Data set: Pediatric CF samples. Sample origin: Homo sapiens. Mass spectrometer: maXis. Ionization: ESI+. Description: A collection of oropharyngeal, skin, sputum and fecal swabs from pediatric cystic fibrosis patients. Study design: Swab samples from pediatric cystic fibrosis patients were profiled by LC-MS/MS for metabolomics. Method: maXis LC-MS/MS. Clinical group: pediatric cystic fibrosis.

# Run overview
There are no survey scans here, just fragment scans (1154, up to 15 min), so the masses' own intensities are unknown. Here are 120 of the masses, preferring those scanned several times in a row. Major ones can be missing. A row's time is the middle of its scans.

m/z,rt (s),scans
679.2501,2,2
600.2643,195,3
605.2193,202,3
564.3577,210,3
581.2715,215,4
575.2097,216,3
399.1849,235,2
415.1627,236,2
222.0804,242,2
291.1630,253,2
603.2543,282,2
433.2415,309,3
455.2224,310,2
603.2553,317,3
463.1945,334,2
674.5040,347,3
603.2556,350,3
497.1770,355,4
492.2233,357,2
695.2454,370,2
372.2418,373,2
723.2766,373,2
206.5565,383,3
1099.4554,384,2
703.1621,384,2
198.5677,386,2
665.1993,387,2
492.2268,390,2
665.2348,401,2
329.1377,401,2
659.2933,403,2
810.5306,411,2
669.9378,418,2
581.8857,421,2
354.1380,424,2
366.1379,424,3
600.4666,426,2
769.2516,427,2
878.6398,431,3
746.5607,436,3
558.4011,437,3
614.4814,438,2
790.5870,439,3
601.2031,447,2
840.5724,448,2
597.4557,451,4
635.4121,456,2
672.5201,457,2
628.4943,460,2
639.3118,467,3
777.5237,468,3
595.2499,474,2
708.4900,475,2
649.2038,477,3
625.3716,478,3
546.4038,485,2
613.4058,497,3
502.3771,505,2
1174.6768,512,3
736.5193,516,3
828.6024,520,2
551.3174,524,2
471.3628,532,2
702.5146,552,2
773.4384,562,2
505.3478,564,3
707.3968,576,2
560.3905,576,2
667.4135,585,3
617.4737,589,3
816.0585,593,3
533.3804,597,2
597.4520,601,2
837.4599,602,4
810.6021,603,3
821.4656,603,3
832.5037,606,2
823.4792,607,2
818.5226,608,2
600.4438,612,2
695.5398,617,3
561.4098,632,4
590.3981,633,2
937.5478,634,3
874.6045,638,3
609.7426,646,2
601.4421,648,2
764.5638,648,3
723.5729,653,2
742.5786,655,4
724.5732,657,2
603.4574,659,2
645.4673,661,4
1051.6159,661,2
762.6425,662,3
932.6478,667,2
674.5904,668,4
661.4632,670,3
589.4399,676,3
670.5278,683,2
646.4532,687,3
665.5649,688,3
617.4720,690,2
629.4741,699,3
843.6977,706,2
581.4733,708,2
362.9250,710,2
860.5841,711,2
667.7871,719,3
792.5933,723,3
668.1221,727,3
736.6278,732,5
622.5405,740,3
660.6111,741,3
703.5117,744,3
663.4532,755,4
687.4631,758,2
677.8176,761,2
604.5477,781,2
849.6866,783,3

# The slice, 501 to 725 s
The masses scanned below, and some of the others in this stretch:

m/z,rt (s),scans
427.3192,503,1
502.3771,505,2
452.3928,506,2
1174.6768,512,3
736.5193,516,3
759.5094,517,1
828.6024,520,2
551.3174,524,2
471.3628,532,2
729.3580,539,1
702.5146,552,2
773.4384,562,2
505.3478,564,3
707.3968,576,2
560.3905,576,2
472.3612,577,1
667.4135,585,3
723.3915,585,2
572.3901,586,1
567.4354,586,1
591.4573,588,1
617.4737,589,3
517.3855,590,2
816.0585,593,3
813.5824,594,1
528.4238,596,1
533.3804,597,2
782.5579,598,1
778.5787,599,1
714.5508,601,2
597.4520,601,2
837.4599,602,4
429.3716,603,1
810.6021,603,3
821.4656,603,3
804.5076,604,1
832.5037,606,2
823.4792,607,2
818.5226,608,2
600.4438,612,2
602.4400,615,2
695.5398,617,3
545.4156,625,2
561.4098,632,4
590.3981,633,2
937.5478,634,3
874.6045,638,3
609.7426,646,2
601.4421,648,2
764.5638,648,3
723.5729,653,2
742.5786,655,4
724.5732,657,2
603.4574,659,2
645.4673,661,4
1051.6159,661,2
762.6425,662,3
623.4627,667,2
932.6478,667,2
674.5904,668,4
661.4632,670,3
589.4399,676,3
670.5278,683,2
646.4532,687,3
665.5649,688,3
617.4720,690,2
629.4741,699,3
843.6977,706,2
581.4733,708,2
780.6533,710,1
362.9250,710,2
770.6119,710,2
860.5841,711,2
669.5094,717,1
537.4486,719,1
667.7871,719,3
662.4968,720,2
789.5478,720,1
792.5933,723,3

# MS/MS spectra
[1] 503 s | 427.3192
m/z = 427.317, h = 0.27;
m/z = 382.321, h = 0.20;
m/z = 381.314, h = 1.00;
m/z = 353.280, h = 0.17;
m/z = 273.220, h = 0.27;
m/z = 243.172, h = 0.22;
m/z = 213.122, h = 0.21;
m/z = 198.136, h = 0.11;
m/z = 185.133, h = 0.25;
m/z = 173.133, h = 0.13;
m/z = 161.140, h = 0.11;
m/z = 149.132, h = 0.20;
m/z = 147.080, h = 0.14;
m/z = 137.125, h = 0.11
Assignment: Ion formula C28H43O3+; adduct and structure open.
Annotated peaks:
m/z 147.080 C10H11O+
m/z 149.132 C11H17+
m/z 173.133 C13H17+
m/z 273.220 C19H29O+
m/z 381.314 C27H41O+ (loss of CH2O2)
m/z 382.321 C27H42O+•
m/z 427.317 C28H43O3+ (precursor)

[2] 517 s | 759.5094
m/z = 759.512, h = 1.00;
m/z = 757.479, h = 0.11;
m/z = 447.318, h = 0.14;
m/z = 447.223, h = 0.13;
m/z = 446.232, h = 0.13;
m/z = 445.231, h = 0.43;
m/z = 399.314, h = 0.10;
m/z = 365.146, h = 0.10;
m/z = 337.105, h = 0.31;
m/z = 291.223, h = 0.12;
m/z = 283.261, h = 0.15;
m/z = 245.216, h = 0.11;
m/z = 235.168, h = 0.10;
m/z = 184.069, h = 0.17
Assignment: No formula scored well. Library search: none.

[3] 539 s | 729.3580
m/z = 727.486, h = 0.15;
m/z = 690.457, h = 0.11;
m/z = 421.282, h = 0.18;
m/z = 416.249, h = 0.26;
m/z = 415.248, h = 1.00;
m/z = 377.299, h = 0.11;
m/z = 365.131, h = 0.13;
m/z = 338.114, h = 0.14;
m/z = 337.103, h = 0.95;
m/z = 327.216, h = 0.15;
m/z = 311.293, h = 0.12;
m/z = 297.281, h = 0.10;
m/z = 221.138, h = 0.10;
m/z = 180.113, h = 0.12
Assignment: Best formula C38H43F3N10O2 as [M+H]+; not identified further.
Annotated peaks:
m/z 337.103 C21H15F2O2+

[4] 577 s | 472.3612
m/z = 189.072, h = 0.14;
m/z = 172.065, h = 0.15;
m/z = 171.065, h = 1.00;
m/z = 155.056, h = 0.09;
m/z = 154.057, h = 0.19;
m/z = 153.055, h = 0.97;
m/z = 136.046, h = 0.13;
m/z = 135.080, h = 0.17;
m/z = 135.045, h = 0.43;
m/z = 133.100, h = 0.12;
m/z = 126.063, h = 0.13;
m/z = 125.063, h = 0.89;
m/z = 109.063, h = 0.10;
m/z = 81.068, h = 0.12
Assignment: Ion formula probably C26H50NO6+. Another ion of the same compound would help confirm this.

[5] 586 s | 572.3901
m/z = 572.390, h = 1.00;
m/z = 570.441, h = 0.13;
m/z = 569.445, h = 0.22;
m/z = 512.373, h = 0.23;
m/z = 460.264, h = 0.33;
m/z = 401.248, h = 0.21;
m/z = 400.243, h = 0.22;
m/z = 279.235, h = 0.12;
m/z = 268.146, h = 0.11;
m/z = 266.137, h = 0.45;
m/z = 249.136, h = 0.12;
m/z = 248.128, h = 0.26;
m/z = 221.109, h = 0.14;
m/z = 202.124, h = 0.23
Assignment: No formula scored well. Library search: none.

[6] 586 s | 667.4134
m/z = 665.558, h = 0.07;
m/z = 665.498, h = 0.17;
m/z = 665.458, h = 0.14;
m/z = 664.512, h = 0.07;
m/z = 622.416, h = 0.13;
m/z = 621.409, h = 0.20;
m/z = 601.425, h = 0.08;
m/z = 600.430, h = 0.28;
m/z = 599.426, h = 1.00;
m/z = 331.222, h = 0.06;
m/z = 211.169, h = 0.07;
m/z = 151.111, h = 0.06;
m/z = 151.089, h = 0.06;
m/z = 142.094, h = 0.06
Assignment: Ion formula probably C38H60NaO8+. This scan alone may not settle the call.
Annotated peaks:
m/z 151.111 C10H15O+
m/z 211.169 C13H23O2+
m/z 331.222 C19H32NaO3+
m/z 621.409 C37H58NaO6+ (loss of CH2O2)
m/z 622.416 C37H59NaO6+•

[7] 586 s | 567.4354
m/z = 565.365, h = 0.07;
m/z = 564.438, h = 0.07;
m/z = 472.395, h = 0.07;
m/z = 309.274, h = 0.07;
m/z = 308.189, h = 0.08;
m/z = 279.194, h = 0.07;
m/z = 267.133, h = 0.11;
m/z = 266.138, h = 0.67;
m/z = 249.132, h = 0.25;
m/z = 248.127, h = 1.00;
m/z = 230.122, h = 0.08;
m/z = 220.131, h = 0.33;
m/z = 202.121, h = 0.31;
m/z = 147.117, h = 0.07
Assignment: Ion formula probably C32H59N2O6+.
Annotated peaks:
m/z 147.117 C11H15+
m/z 202.121 C13H16NO+
m/z 248.127 C14H18NO3+
m/z 266.138 C14H20NO4+
m/z 267.133 C13H19N2O4+
m/z 279.194 C17H27O3+

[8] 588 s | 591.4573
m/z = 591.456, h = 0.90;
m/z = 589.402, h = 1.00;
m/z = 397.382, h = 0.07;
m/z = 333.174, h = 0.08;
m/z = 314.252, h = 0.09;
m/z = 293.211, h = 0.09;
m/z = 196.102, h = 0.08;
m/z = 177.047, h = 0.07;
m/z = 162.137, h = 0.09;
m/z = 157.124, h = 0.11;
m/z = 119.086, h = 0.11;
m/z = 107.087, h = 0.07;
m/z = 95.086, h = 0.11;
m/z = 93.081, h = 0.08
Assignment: Ion formula probably C34H64NaO6+. This scan alone may not settle the call.

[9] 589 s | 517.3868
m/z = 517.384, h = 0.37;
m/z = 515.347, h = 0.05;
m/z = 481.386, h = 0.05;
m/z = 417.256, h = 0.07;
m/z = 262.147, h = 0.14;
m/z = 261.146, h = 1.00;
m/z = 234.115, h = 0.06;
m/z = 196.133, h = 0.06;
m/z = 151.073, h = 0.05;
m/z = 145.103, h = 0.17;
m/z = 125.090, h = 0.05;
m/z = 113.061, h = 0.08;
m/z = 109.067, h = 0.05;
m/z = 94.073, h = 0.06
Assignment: Ion C30H54NaO5+, likely [M+Na]+ of C30H54O5; structure open. This scan alone may not settle the call.
Annotated peaks:
m/z 151.073 C7H12NaO2+
m/z 517.384 C30H54NaO5+ (precursor)

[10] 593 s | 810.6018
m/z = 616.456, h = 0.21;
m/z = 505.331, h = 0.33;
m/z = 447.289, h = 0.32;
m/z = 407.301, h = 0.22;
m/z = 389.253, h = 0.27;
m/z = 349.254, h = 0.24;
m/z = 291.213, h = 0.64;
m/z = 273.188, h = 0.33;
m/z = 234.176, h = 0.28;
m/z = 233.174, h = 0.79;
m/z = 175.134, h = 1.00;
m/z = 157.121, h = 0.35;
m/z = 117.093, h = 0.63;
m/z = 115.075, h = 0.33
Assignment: Ion formula probably C46H85NO8P+. This scan alone may not settle the call.

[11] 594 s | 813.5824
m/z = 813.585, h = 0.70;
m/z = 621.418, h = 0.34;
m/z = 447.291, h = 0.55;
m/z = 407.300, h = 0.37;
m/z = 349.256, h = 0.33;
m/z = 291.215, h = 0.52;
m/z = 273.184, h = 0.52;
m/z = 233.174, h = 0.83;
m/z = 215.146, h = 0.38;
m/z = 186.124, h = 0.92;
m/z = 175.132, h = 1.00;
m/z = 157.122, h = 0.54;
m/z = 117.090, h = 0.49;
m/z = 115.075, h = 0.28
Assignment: Small ions: 157.122 C9H17O2+, 115.075 C6H11O2+. No formula scored well. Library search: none.

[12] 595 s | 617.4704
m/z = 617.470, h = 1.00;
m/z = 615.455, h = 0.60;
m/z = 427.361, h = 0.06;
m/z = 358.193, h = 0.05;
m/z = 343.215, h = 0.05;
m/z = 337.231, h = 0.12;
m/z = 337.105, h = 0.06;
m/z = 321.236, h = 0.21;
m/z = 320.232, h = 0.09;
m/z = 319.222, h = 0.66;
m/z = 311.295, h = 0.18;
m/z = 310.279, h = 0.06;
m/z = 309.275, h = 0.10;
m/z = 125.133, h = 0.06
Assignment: Ion formula probably C36H66NaO6+. This scan alone may not settle the call.

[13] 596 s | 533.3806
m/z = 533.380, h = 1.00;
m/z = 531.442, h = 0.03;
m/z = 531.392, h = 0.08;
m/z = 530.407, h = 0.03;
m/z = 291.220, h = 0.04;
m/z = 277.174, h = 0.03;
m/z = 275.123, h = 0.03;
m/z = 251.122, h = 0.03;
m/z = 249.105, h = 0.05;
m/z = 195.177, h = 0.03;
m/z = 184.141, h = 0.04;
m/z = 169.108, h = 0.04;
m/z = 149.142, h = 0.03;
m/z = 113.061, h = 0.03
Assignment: Ion formula probably C30H54NaO6+. Another ion of the same compound would help confirm this.

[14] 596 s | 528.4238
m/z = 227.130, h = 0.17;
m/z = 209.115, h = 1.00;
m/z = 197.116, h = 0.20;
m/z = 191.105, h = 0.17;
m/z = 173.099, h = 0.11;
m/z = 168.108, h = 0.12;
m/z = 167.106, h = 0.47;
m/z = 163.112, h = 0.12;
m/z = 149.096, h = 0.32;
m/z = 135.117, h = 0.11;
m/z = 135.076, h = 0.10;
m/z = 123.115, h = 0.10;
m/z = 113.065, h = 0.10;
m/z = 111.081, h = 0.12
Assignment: Ion formula probably C30H58NO6+. This scan alone may not settle the call.

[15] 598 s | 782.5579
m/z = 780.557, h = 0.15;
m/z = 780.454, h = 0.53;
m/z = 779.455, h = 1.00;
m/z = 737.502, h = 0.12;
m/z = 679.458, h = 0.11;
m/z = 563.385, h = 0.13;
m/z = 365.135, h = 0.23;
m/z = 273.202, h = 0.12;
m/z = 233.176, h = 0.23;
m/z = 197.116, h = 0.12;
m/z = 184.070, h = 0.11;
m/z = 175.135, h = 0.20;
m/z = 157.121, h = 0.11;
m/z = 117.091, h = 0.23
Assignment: Neutral losses: C2H7N to 737.502. Small ions: 117.091 C6H13O2+. No formula scored well. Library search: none.

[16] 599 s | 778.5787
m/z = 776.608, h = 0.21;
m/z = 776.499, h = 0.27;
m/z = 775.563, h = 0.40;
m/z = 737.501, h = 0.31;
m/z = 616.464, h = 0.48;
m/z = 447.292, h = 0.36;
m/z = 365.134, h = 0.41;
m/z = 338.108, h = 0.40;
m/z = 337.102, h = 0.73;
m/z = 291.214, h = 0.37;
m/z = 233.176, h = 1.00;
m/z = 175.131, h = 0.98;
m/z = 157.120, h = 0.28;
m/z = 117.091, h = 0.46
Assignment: Small ions: 117.091 C6H13O2+. No formula scored well. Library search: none.

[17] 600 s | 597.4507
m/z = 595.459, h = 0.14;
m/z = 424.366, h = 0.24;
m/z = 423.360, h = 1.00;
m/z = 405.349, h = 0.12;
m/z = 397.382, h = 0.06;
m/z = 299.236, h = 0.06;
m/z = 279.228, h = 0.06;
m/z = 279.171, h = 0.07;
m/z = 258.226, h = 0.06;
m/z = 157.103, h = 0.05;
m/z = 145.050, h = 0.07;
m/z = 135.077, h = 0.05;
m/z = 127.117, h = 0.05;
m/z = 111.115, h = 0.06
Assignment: Ion formula probably C38H61O5+. This scan alone may not settle the call.
Structure candidates for C38H60O5 [M+H]+, most likely first:
C=C(C)C1CCC2(C=O)CCC3(C)C(CCC4C5(C)CCC(OC(=O)CC(C)(C)CC(=O)OC)C(C)(C)C5CCC43C)C12, p=11%
other, p=89%
Annotated peaks:
m/z 145.050 C6H9O4+
m/z 299.236 C21H31O+
m/z 397.382 C29H49+
m/z 405.349 C30H45+
m/z 423.360 C30H47O+

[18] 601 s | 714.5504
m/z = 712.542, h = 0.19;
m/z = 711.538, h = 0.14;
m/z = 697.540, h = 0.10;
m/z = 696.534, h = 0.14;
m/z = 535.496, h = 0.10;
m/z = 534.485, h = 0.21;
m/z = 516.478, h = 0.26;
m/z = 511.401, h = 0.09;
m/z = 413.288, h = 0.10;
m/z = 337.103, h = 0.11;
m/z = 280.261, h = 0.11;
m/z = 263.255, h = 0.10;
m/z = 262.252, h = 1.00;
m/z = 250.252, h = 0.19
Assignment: Probably HexCer 34:2;O3, C40H75NO9, as [M+H]+.
Annotated peaks:
m/z 250.252 C17H32N+
m/z 262.252 C18H32N+
m/z 413.288 C23H41O6+
m/z 516.478 C34H62NO2+
m/z 534.485 C34H64NO3+

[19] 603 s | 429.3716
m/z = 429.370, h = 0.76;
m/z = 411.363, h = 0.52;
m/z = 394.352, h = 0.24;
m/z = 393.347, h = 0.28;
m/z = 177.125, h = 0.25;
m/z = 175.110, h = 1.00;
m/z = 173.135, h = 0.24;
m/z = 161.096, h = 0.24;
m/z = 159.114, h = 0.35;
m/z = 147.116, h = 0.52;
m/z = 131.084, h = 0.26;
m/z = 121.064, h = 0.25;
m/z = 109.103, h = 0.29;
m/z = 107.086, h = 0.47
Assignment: Ion formula C29H49O2+; adduct and structure open.

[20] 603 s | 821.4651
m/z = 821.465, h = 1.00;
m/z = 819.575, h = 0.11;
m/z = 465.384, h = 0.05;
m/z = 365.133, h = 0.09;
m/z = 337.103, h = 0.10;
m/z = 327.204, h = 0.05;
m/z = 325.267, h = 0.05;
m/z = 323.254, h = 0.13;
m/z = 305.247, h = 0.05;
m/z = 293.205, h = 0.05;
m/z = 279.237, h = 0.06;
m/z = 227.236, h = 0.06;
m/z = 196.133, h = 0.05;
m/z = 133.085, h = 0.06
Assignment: Ion formula probably C42H70NaO14+. This scan alone may not settle the call.

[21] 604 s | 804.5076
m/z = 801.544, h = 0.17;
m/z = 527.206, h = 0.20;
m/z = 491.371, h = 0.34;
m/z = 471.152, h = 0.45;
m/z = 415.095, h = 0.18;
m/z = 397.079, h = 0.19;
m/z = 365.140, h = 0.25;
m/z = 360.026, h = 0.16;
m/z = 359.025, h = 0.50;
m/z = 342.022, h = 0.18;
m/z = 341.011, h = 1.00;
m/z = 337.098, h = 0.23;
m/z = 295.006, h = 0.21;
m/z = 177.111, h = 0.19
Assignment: Ion formula probably C41H74NO14+.
Annotated peaks:
m/z 177.111 C8H17O4+
m/z 295.006 C12H7O9+
m/z 337.098 C9H21O13+
m/z 341.011 C13H9O11+
m/z 342.022 C13H10O11+•
m/z 359.025 C13H11O12+
m/z 365.140 C25H19NO2+•
m/z 491.371 C30H51O5+

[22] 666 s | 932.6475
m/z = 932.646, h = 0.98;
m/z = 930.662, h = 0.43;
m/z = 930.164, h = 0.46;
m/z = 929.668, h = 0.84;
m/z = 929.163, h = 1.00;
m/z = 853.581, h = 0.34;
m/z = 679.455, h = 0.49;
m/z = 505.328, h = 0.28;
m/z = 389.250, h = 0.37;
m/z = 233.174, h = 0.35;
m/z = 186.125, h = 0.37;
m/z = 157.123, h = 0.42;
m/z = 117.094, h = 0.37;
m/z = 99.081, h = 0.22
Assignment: Small ions: 99.081 C6H11O+. No formula scored well. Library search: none.

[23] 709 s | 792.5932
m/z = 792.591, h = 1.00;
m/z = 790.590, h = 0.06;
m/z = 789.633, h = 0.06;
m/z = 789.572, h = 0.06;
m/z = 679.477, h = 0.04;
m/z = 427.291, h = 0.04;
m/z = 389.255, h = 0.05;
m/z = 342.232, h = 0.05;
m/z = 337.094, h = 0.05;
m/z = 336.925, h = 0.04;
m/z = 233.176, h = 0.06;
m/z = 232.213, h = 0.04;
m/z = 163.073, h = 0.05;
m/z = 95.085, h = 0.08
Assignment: Ion formula C44H83NNaO9+; adduct and structure open. Another ion of the same compound would help confirm this.

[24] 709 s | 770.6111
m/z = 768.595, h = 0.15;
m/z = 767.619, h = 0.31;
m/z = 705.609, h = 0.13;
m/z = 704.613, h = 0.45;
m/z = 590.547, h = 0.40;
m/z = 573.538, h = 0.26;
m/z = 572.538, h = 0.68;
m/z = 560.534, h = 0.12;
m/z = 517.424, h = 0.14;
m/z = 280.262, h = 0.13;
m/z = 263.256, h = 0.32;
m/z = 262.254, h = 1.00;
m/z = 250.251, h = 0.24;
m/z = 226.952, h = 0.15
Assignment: Ion formula C44H84NO9+; adduct and structure open.

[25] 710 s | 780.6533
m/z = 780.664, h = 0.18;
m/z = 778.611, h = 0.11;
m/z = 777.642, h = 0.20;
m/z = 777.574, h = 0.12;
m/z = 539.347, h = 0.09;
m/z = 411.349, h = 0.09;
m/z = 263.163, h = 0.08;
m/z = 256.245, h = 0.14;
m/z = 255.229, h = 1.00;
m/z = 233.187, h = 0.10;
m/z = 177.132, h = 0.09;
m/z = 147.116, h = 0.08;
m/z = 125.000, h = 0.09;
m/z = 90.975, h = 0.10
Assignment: Small ions: 147.116 C11H15+. No formula scored well. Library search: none.

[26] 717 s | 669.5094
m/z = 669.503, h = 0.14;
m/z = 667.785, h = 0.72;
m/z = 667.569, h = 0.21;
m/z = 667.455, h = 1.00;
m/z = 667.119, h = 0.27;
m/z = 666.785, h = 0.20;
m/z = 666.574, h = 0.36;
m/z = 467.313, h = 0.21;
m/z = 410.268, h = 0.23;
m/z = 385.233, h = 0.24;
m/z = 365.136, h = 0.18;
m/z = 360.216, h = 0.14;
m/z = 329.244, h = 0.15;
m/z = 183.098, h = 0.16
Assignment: Ion formula probably C42H69O6+. This scan alone may not settle the call. Some main peaks are unassigned, so the spectrum may be mixed.

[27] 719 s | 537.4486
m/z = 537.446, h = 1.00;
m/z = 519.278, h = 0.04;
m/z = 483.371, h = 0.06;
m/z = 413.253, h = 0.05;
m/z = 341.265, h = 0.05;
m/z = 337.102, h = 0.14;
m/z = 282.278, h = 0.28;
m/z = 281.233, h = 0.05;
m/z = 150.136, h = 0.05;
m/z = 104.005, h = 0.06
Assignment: Ion formula probably C31H62NaO5+. Another ion of the same compound would help confirm this.

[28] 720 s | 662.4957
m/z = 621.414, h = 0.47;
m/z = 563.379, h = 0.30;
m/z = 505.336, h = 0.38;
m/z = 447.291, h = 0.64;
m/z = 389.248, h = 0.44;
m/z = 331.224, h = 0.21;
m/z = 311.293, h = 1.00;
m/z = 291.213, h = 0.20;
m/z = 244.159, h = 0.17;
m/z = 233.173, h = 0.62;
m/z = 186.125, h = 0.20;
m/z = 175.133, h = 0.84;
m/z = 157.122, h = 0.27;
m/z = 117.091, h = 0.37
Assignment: Small ions: 157.122 C9H17O2+, 117.091 C6H13O2+. No formula scored well. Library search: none.

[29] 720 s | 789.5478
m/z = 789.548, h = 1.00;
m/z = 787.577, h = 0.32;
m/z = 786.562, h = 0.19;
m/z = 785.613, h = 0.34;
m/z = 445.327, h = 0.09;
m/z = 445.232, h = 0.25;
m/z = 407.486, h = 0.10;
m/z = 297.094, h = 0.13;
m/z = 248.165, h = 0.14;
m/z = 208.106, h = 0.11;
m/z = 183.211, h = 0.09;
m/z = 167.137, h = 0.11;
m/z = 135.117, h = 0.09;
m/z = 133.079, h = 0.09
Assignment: Small ions: 135.117 C10H15+. No formula scored well. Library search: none.

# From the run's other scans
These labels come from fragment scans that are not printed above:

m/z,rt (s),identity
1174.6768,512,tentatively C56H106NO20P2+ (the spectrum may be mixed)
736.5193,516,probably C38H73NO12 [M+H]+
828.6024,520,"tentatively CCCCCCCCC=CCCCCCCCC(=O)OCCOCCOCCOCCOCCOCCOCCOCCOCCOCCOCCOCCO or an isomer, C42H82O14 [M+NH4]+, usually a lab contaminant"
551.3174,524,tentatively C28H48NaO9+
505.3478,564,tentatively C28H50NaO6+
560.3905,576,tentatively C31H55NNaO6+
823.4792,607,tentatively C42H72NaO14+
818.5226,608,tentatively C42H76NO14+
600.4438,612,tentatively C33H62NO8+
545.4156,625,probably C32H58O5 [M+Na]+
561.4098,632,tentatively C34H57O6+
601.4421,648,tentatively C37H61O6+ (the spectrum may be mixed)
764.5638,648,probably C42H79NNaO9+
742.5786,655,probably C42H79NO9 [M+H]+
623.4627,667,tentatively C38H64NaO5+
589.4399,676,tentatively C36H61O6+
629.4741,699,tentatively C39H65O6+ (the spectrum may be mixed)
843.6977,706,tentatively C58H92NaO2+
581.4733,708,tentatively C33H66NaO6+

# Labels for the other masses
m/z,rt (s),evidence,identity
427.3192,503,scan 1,C28H43O3+
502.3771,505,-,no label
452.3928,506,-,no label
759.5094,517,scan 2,no label
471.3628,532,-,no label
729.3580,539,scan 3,probably C38H43F3N10O2 [M+H]+
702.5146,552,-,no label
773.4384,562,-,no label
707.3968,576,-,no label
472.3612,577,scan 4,tentatively C26H50NO6+
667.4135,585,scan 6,tentatively C38H60NaO8+
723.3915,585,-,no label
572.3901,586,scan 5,no label
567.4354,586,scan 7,tentatively C32H59N2O6+
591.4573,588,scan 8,tentatively C34H64NaO6+
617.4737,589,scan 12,tentatively C36H66NaO6+
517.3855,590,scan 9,probably C30H54O5 [M+Na]+
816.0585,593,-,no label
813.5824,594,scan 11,no label
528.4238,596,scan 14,tentatively C30H58NO6+
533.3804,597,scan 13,tentatively C30H54NaO6+
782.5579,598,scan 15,no label
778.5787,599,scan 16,no label
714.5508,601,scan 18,"likely HexCer 34:2;O3, C40H75NO9 [M+H]+"
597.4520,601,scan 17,tentatively C38H61O5+
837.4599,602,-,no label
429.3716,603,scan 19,probably C29H49O2+
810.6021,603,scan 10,tentatively C46H85NO8P+
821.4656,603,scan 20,tentatively C42H70NaO14+
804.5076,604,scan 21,tentatively C41H74NO14+
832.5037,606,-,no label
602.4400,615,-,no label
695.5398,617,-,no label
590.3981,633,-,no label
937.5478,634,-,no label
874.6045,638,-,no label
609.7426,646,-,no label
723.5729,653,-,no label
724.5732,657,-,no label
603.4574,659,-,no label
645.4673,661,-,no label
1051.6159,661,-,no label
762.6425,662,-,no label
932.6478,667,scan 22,no label
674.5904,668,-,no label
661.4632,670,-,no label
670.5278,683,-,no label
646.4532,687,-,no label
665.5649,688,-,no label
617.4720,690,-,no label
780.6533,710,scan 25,no label
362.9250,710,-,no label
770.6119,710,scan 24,probably C44H84NO9+
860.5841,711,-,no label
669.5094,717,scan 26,tentatively C42H69O6+ (the spectrum may be mixed)
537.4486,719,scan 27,tentatively C31H62NaO5+
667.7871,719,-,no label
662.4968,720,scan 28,no label
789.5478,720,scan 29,no label
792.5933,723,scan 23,probably C44H83NNaO9+